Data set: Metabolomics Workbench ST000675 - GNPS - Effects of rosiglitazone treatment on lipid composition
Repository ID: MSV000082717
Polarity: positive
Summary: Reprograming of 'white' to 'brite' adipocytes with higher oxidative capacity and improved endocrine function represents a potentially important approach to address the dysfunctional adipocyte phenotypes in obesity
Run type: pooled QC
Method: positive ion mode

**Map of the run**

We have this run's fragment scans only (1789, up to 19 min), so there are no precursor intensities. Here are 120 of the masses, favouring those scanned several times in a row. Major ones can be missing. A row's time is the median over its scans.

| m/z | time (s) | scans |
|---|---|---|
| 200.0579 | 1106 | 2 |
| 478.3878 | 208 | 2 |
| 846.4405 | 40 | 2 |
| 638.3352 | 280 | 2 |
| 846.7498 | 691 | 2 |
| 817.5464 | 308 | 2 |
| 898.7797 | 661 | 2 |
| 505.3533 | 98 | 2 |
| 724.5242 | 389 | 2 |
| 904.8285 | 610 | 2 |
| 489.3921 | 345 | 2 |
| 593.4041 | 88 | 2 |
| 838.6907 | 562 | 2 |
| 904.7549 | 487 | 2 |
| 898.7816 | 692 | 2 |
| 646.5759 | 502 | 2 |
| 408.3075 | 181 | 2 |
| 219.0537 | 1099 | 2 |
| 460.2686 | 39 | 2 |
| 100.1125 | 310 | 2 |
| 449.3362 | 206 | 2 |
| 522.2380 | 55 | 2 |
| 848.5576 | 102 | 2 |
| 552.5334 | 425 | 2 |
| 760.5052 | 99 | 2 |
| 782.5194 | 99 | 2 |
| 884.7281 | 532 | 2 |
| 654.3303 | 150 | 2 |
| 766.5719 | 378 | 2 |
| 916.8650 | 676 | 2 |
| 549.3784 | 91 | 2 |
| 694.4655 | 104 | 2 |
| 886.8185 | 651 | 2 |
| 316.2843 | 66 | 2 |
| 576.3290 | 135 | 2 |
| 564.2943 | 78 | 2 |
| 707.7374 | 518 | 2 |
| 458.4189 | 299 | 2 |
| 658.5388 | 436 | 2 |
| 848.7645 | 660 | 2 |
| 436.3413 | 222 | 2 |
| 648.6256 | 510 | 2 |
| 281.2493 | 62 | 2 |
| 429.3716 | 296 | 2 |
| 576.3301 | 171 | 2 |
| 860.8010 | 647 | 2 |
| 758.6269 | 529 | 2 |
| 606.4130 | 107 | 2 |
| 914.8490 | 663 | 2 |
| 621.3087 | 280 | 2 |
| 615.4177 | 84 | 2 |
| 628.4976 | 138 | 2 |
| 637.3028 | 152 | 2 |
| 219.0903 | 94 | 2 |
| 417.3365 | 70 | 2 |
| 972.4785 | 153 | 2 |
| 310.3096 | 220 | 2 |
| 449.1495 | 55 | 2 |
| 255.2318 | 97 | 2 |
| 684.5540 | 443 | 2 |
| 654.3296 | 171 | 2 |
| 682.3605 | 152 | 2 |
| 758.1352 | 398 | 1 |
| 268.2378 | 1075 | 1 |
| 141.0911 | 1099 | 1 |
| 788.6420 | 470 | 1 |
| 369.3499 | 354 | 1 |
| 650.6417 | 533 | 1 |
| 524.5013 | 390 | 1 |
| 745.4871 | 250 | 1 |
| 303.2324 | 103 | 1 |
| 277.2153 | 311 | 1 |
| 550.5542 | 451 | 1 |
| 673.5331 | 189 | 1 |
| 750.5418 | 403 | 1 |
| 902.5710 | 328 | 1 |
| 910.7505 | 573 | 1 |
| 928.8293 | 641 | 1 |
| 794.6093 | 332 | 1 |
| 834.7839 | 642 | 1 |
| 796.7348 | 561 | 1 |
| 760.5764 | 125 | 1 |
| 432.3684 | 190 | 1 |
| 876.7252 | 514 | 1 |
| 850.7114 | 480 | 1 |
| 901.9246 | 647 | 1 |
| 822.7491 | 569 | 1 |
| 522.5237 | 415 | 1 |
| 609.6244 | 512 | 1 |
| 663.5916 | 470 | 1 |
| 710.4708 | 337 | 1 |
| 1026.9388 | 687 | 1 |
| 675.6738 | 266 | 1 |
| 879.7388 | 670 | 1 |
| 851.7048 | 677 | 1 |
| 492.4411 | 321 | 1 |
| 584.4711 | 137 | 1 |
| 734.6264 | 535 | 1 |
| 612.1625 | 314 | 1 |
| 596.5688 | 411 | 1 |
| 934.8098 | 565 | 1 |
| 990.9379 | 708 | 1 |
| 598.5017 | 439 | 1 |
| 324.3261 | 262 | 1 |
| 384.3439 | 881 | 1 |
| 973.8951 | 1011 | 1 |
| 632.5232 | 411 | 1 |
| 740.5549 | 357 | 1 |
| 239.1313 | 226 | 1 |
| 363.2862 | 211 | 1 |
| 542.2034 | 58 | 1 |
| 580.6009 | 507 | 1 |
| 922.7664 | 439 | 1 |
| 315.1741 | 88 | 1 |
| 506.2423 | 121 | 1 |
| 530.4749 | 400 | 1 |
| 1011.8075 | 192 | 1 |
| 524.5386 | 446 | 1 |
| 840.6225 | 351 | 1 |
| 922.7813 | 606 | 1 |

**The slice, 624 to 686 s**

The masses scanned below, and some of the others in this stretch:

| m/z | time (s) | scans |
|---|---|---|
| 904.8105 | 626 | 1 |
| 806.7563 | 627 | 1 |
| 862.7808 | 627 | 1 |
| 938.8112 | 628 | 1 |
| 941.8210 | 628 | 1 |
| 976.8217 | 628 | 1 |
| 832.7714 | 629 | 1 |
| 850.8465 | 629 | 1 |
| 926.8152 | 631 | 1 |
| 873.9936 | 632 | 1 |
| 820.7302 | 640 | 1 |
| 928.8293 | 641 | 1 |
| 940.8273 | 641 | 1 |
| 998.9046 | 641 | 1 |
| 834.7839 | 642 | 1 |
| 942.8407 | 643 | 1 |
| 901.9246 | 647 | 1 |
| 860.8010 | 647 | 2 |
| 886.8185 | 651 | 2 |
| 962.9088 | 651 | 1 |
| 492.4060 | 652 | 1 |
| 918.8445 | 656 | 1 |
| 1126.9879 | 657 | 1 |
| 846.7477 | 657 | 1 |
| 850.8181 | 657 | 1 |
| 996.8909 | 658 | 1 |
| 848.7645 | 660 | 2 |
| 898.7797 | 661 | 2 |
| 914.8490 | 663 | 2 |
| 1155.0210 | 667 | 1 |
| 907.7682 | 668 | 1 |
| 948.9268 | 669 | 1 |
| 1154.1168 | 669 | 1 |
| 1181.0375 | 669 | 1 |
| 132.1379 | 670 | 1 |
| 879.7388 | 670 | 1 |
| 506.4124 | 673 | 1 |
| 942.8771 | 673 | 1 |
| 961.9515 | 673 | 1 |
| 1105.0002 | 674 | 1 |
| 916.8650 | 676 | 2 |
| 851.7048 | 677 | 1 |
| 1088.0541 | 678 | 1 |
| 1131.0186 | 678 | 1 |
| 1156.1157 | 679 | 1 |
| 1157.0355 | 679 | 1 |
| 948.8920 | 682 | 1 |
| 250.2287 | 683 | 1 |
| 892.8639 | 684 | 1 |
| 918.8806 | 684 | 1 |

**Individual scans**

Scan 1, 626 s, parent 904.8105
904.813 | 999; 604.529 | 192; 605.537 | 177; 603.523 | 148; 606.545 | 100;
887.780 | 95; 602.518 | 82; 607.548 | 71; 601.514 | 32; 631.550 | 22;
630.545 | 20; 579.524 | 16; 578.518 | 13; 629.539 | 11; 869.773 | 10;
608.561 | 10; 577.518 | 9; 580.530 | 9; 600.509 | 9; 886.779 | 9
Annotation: Precursor ion composition C60H106NO4+; no structure assigned.
Annotated peaks: 577.518 = C37H69O4+; 578.518 = C36H68NO4+; 580.530 = C36H70NO4+; 603.523 = C38H69NO4+•; 604.529 = C38H70NO4+; 605.537 = C38H71NO4+•; 606.545 = C38H72NO4+; 607.548 = C42H71O2+; 608.561 = C38H74NO4+; 630.545 = C40H72NO4+; 631.550 = C40H73NO4+•; 869.773 = C60H101O3+; 887.780 = C60H103O4+; 904.813 = precursor

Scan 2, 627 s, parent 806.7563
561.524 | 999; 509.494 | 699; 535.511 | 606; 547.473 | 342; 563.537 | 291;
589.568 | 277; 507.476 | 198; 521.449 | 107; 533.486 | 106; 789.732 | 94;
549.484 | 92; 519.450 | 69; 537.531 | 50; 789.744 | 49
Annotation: Likely formula C51H96O5 ([M+NH4]+, ion C51H100NO5+). Likely class: Glycerolipids.
Annotated peaks: 507.476 = C33H63O3+; 509.494 = C33H65O3+; 535.511 = C35H67O3+; 561.524 = C37H69O3+; 563.537 = C37H71O3+; 789.732 = C51H97O5+

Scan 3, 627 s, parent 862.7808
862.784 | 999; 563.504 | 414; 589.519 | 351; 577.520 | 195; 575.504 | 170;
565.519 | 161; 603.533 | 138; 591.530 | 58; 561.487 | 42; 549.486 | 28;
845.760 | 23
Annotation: Level 3: TG 51:2 | C54H100O6 | [M+NH4]+. Only the total of carbons and double bonds is known.
Annotated peaks: 549.486 = C35H65O4+; 561.487 = C36H65O4+; 563.504 = C36H67O4+; 565.519 = C36H69O4+; 575.504 = C37H67O4+; 577.520 = C37H69O4+; 589.519 = C38H69O4+; 603.533 = C39H71O4+; 845.760 = C54H101O6+; 862.784 = precursor

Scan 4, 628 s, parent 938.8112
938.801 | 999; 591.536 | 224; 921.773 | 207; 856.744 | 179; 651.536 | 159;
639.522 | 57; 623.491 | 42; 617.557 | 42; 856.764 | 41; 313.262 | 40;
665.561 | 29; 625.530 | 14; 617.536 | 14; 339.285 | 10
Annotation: The ion is C60H108NO6+.
Annotated peaks: 591.536 = C38H71O4+; 623.491 = C40H65NO4+•; 639.522 = C41H69NO4+•; 651.536 = C43H71O4+; 665.561 = C40H75NO6+•; 856.764 = C59H100O3+•

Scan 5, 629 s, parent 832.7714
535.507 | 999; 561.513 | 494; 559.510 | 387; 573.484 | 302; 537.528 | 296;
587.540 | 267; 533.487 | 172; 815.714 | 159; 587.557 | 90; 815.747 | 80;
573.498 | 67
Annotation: The ion is C53H102NO5+.
Annotated peaks: 535.507 = C35H67O3+; 559.510 = C37H67O3+; 561.513 = C36H67NO3+•; 587.540 = C39H71O3+; 587.557 = C36H75O5+; 815.747 = C53H99O5+

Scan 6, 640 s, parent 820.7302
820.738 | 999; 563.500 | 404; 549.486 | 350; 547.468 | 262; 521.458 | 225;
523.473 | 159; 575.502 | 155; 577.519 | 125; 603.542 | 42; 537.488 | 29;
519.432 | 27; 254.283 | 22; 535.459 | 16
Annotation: Likely formula C51H94O6 ([M+NH4]+, ion C51H98NO6+).
Annotated peaks: 254.283 = C17H36N+; 521.458 = C33H61O4+; 523.473 = C33H63O4+; 537.488 = C34H65O4+; 549.486 = C35H65O4+; 563.500 = C36H67O4+; 575.502 = C37H67O4+; 577.519 = C37H69O4+; 820.738 = precursor

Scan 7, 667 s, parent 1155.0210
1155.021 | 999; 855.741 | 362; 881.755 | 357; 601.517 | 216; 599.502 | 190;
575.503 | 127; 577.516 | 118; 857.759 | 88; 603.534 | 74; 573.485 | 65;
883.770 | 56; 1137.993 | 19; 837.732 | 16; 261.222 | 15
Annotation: Likely formula C73H132O8 ([M+NH4]+, ion C73H136NO8+).
Possible structures for C73H132O8 [M+NH4]+ (probability): CCCCCC=CCC=CCCCCCCCC(=O)OCC(COC(=O)CCCCCCCC=CCC=CCCCCC)OC(=O)CCCCCCCC(CCCCCCCCC)OC(=O)CCCCCCCCCCCCCCC (0.22); CCCCCC=CCC=CCCCCCCCC(=O)OCC(COC(=O)CCCCCCCC=CCC=CCCCCC)OC(=O)CCCCCC(CCCCCCCCCCC)OC(=O)CCCCCCCCCCCCCCC (0.18); CCCCCC=CCC=CCCCCCCCC(=O)OCC(COC(=O)CCCCCCCC=CCC=CCCCCC)OC(=O)CCCC(CCCCCCCCCCCCC)OC(=O)CCCCCCCCCCCCCCC (0.13); something else (0.47)
Annotated peaks: 261.222 = C18H29O+; 837.732 = C55H97O5+; 855.741 = C55H99O6+; 857.759 = C55H101O6+; 881.755 = C57H101O6+; 883.770 = C57H103O6+; 1137.993 = C73H133O8+; 1155.021 = precursor

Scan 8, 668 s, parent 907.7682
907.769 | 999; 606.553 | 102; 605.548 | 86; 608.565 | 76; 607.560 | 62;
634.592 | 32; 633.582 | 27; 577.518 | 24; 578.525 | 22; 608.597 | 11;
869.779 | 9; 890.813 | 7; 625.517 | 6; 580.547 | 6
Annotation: Tentative composition C57H104NaO6+.
Annotated peaks: 607.560 = C37H76NaO4+; 907.769 = precursor

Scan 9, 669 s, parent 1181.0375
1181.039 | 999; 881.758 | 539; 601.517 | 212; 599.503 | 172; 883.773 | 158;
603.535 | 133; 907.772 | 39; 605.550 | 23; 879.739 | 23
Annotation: Tentative composition C75H138NO8+.
Annotated peaks: 879.739 = C57H99O6+; 881.758 = C57H101O6+; 883.773 = C57H103O6+; 907.772 = C59H103O6+; 1181.039 = precursor

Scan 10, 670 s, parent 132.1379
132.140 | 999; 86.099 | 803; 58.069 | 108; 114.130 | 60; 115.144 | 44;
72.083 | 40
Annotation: The ion is C7H18NO+. This scan alone may not settle the call.

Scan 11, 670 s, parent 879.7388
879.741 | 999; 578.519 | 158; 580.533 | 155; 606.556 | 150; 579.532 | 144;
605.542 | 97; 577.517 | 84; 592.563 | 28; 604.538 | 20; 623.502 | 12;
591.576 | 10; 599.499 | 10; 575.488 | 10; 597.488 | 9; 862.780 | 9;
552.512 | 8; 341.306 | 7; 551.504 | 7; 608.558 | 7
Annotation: Tentative composition C57H99O6+. This ion alone may not settle the call.

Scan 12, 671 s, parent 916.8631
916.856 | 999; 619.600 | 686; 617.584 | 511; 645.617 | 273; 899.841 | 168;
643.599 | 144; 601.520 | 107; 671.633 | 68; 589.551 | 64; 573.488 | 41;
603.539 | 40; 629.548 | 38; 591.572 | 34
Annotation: Neutral losses: NH3 to 899.841. No formula scored well. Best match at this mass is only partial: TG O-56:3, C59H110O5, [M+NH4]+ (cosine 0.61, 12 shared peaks). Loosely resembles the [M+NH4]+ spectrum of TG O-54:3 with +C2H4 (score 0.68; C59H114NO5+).

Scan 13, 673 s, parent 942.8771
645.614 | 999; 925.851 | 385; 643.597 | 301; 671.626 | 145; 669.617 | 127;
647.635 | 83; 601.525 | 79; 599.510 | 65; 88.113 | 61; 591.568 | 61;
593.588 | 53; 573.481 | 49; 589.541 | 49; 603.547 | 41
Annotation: Tentative composition C61H114NO5+.

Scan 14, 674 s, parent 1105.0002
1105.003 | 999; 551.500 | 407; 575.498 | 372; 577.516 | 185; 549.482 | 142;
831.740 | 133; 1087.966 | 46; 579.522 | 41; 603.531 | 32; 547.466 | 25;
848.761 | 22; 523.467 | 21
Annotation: The ion is C69H134NO8+.

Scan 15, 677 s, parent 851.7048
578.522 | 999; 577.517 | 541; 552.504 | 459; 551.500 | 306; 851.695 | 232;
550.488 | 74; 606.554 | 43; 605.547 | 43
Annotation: Tentative composition C53H96NaO6+.
Annotated peaks: 551.500 = C33H68NaO4+

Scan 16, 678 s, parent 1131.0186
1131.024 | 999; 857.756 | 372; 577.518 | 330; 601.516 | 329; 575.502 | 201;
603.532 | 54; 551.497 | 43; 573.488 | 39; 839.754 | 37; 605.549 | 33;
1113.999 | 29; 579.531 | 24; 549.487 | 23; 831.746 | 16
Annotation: Likely formula C71H132O8 ([M+NH4]+, ion C71H136NO8+).

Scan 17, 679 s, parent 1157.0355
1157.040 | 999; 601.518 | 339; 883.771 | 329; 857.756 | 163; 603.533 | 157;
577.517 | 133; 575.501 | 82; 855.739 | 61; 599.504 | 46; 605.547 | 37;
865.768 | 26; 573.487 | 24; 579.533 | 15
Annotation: Likely formula C73H134O8 ([M+NH4]+, ion C73H138NO8+).

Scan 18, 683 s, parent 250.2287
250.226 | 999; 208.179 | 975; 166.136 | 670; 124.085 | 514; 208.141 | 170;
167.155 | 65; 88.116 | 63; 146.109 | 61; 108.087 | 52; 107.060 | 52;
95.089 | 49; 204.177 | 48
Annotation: Small ions: 167.155 C10H19N2+, 107.060 C6H7N2+. No formula scored well. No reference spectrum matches.

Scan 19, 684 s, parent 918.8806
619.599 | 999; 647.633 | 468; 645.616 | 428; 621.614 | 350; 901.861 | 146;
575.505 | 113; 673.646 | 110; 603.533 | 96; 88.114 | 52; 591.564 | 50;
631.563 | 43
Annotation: Tentative composition C59H116NO5+.
Annotated peaks: 619.599 = C41H79O3+; 621.614 = C41H81O3+; 645.616 = C43H81O3+; 647.633 = C43H83O3+; 673.646 = C45H85O3+; 901.861 = C59H113O5+

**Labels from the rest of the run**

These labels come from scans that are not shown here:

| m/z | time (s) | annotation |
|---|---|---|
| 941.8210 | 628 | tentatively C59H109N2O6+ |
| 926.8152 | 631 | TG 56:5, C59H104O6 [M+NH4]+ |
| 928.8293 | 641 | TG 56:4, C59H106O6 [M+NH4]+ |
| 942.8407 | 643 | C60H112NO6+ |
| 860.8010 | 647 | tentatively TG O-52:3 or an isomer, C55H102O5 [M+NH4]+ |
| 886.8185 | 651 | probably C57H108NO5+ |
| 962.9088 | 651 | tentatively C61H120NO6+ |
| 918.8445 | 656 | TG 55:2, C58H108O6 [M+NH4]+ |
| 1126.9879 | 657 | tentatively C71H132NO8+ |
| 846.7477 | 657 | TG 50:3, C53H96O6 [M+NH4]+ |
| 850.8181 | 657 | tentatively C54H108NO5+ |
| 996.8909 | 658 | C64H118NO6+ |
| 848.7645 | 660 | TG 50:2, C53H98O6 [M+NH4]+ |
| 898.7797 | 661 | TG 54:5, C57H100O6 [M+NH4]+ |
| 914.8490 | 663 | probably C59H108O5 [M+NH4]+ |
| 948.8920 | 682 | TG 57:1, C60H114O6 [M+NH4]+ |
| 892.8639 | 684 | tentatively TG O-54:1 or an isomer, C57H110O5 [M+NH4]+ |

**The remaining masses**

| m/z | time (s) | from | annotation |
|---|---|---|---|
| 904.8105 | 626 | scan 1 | C60H106NO4+ |
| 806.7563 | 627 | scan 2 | probably C51H96O5 [M+NH4]+ |
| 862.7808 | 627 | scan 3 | TG 51:2, C54H100O6 [M+NH4]+ |
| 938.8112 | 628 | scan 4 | C60H108NO6+ |
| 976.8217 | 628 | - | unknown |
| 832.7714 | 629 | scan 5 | C53H102NO5+ |
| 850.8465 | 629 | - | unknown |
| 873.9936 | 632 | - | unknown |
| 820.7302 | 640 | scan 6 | probably C51H94O6 [M+NH4]+ |
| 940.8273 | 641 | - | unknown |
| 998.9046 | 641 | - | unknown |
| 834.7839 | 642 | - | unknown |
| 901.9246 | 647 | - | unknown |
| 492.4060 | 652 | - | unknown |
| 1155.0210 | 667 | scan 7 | probably C73H132O8 [M+NH4]+ |
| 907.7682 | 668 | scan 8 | tentatively C57H104NaO6+ |
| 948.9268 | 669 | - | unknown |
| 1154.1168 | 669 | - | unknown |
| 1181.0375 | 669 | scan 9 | tentatively C75H138NO8+ |
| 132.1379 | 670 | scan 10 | probably C7H18NO+ |
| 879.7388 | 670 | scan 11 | tentatively C57H99O6+ |
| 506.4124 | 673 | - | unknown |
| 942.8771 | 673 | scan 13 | perhaps an isotope peak of C61H114NO5+ |
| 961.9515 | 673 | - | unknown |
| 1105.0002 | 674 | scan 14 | probably C69H134NO8+ |
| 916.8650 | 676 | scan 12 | unknown |
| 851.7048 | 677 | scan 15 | tentatively C53H96NaO6+ |
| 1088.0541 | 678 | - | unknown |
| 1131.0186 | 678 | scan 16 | probably C71H132O8 [M+NH4]+ |
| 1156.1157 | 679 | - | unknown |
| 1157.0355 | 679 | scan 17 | probably C73H134O8 [M+NH4]+ |
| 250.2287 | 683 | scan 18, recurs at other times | unknown (perhaps background, or a peak's tail) |
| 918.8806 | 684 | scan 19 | tentatively C59H116NO5+ |